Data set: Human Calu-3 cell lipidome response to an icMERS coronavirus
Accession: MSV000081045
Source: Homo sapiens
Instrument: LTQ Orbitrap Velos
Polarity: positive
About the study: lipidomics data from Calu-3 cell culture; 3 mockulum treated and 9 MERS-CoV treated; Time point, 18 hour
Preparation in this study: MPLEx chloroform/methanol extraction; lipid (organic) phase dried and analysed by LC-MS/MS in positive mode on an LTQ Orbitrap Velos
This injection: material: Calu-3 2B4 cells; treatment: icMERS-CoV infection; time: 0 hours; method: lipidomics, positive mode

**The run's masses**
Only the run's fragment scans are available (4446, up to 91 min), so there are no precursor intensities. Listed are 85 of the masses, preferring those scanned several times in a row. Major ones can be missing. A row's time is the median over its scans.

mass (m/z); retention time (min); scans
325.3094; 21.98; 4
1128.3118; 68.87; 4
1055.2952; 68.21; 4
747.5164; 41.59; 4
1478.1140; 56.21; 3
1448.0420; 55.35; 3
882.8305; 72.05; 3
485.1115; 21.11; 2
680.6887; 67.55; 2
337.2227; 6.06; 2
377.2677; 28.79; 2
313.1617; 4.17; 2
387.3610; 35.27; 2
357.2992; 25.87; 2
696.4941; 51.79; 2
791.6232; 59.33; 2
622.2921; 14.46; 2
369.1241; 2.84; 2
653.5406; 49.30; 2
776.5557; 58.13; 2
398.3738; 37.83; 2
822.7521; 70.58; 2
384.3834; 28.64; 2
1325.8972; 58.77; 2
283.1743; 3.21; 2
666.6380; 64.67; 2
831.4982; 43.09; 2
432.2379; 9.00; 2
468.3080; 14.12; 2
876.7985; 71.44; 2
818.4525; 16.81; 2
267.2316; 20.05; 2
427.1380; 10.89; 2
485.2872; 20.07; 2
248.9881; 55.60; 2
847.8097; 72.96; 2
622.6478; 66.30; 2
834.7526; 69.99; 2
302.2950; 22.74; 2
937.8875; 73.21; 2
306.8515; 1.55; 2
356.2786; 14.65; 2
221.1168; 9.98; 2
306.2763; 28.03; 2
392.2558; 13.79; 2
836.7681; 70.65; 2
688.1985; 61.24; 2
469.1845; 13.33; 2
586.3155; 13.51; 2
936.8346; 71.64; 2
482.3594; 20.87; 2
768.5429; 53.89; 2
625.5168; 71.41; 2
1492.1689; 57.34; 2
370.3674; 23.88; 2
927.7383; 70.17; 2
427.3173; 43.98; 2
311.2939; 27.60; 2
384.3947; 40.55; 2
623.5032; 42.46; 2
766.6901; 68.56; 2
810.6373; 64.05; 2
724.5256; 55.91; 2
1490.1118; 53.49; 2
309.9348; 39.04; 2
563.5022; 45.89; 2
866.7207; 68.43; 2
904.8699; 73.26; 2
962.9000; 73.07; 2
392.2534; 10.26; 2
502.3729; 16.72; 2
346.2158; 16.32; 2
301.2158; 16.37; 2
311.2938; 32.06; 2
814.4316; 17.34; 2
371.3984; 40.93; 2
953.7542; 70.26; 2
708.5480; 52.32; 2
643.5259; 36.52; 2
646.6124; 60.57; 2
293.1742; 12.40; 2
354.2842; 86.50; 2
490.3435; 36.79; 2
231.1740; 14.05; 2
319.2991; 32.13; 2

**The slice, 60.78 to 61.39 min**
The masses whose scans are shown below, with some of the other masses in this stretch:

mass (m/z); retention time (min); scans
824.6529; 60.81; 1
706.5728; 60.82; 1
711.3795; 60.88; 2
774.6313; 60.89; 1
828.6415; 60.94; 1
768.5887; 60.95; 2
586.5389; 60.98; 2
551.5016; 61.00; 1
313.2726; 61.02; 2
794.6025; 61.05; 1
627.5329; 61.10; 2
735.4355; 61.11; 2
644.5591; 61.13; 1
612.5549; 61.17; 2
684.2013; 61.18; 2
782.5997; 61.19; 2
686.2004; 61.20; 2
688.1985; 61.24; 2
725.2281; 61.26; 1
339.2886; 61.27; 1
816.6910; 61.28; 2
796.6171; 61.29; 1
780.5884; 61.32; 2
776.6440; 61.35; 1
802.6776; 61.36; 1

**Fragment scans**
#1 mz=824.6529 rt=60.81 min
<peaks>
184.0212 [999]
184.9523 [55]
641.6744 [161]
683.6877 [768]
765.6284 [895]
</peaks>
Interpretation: Ion formula probably C48H91NO7P+. This scan alone may not settle the call. Much of the strong signal is not assigned to this ion.

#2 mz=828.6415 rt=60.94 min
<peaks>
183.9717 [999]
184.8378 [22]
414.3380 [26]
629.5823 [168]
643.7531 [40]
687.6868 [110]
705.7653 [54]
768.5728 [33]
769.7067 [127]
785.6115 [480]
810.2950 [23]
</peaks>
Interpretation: Ion formula probably C47H91NO8P+. This scan alone may not settle the call. Much of the strong signal is not assigned to this ion.

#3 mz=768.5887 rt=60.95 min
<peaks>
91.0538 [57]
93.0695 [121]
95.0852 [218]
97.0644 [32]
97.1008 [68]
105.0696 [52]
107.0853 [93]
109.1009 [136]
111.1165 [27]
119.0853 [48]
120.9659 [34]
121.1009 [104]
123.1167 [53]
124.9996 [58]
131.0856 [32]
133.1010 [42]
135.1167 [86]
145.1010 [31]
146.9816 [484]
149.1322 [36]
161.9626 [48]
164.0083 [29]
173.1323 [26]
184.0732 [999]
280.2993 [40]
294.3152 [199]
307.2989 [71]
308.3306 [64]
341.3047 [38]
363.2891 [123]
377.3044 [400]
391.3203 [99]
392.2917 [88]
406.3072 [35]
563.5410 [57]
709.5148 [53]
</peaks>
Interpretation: Ion formula probably C44H83NO7P+. This scan alone may not settle the call. (p = 0.67).
Fragment ions: 91.0538 C7H7+; 93.0695 C7H9+; 95.0852 C7H11+; 97.1008 C7H13+; 105.0696 C8H9+; 107.0853 C8H11+; 109.1009 C8H13+; 119.0853 C9H11+; 121.1009 C9H13+; 123.1167 C9H15+; 124.9996 C2H6O4P+; 133.1010 C10H13+; 135.1167 C10H15+; 184.0732 C5H15NO4P+; 294.3152 C20H40N+; 307.2989 C21H39O+; 308.3306 C21H42N+; 363.2891 C23H39O3+; 377.3044 C24H41O3+; 391.3203 C25H43O3+; 392.2917 C20H43NO4P+; 709.5148 C41H74O7P+ (loss of C3H9N)

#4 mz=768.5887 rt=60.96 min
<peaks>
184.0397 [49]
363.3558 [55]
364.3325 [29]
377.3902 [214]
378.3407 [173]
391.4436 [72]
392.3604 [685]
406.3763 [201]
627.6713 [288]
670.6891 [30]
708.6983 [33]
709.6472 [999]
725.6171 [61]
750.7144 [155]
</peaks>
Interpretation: Composition C44H83NO7P+; not identified further. This scan alone may not settle the call. Much of the strong signal is not assigned to this ion.

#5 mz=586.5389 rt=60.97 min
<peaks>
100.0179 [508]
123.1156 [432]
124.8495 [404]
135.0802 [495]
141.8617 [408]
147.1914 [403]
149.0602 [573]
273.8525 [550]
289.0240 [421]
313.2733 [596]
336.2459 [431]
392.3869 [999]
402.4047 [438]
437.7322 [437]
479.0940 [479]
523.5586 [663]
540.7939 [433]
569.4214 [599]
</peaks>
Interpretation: Ion formula probably C35H72NO5+.

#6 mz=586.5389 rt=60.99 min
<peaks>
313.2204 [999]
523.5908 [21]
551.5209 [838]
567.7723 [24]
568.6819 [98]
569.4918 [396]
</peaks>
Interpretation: Composition C35H72NO5+; not identified further. This scan alone may not settle the call. Much of the strong signal is not assigned to this ion.

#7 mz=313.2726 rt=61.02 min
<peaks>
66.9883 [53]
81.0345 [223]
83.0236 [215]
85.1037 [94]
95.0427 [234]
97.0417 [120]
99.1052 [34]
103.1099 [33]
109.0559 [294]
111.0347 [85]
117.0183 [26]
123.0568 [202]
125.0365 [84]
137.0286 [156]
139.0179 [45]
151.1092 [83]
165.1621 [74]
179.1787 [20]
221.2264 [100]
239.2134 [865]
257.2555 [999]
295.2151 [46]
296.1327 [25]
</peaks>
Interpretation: Ion formula probably C19H37O3+. This scan alone may not settle the call.

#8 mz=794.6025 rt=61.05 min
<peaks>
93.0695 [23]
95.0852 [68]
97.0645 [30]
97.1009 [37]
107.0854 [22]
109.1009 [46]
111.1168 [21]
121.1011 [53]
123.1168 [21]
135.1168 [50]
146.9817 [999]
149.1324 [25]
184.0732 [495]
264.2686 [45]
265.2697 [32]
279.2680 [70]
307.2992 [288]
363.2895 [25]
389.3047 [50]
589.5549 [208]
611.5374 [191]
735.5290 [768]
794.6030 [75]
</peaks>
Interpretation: Tentatively the lipid PC O-36:2 (C44H86NO7P, [M+Na]+). (p = 0.66).
Fragment ions: 95.0852 C7H11+; 109.1009 C8H13+; 121.1011 C9H13+; 135.1168 C10H15+; 146.9817 C2H5NaO4P+; 264.2686 C18H34N+; 279.2680 C19H35O+; 307.2992 C21H39O+; 389.3047 C25H41O3+; 589.5549 C39H73O3+; 735.5290 C41H77NaO7P+ (loss of C3H9N); 794.6030 C44H86NNaO7P+ (precursor)

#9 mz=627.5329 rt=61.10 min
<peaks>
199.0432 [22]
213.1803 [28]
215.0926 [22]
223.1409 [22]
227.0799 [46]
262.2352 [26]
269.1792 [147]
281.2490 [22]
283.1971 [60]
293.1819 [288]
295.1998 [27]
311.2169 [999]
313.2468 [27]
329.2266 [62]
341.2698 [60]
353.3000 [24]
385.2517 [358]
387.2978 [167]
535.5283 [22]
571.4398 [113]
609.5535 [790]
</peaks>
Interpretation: Composition C41H71O4+; not identified further. This scan alone may not settle the call. Much of the strong signal is not assigned to this ion.

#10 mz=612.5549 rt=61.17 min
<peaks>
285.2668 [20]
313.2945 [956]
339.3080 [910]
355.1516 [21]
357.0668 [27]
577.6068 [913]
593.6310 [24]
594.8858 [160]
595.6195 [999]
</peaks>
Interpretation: Ion formula probably C37H74NO5+. This scan alone may not settle the call. Much of the strong signal is not assigned to this ion.

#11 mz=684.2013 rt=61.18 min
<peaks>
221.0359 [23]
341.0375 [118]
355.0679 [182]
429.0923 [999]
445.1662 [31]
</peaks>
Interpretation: Likely siloxane background ion. This scan alone may not settle the call. (p = 0.93)

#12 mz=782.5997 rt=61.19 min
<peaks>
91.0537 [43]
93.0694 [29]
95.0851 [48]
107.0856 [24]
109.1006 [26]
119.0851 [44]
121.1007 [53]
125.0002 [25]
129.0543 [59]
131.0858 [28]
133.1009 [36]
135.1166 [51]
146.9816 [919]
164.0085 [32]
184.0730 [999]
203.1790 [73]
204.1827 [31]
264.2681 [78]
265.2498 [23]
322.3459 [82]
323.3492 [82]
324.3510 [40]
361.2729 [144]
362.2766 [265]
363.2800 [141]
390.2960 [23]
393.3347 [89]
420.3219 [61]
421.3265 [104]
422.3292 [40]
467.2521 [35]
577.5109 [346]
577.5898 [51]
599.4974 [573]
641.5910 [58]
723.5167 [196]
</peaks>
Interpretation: Fragments with one fitting formula: 135.1166 C10H15+, 129.0543 C6H9O3+, 121.1007 C9H13+.

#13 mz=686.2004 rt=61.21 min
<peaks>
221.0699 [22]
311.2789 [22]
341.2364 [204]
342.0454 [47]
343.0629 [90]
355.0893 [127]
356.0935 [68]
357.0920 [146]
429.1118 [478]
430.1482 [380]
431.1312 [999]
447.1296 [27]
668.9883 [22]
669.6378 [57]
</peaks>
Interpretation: Likely siloxane background ion. This scan alone may not settle the call. (p = 0.93)

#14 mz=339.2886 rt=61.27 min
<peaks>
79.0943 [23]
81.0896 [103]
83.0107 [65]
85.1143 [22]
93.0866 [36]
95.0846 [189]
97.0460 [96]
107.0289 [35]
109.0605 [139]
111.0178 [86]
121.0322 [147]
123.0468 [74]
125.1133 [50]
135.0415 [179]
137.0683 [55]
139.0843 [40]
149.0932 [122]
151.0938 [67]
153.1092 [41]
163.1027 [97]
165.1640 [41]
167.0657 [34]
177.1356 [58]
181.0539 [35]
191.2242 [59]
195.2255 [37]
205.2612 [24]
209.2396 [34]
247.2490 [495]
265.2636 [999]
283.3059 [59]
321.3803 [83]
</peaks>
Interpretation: Ion formula probably C21H39O3+. This scan alone may not settle the call.

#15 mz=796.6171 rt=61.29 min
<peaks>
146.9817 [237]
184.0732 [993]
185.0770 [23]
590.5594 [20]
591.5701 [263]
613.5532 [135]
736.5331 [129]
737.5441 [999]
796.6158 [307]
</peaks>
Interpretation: Ion formula probably C44H88NNaO7P+. (p = 0.80). Likely class: Glycerophospholipids.
Fragment ions: 146.9817 C2H5NaO4P+; 737.5441 C41H79NaO7P+ (loss of C3H9N); 796.6158 C44H88NNaO7P+ (precursor)

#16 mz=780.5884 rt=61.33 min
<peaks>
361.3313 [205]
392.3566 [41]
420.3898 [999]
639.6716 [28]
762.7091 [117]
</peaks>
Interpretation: Composition C45H83NO7P+; not identified further. This scan alone may not settle the call.

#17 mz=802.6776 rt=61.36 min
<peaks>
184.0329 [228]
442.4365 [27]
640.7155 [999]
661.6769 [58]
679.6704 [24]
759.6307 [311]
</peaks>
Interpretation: Ion formula probably C46H92NO9+. This scan alone may not settle the call.

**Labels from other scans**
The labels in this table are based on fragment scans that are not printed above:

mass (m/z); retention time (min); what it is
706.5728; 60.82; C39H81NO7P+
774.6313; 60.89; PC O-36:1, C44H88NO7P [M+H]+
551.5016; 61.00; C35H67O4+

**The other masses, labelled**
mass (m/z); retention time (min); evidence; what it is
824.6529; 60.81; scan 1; tentatively C48H91NO7P+ (the spectrum may be mixed)
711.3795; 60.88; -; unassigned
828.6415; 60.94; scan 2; tentatively C47H91NO8P+ (the spectrum may be mixed)
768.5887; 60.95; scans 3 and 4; tentatively C44H83NO7P+
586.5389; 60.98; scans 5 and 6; tentatively C35H72NO5+
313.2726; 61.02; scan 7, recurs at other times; tentatively C19H37O3+ (perhaps background, or a peak's tail)
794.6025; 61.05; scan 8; tentatively PC O-36:2, C44H86NO7P [M+Na]+
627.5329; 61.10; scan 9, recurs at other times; probably C41H71O4+ (the spectrum may be mixed) (perhaps background, or a peak's tail)
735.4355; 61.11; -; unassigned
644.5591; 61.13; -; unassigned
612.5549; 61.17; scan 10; tentatively C37H74NO5+ (the spectrum may be mixed)
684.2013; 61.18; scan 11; probably a siloxane background ion
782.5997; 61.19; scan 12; unassigned
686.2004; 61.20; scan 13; probably a siloxane background ion
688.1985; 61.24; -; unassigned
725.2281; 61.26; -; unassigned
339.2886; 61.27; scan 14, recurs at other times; tentatively C21H39O3+ (perhaps background, or a peak's tail)
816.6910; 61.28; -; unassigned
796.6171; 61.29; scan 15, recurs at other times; tentatively C44H88NNaO7P+ (perhaps background, or a peak's tail)
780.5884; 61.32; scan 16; probably C45H83NO7P+
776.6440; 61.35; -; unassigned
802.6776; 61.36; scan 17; tentatively C46H92NO9+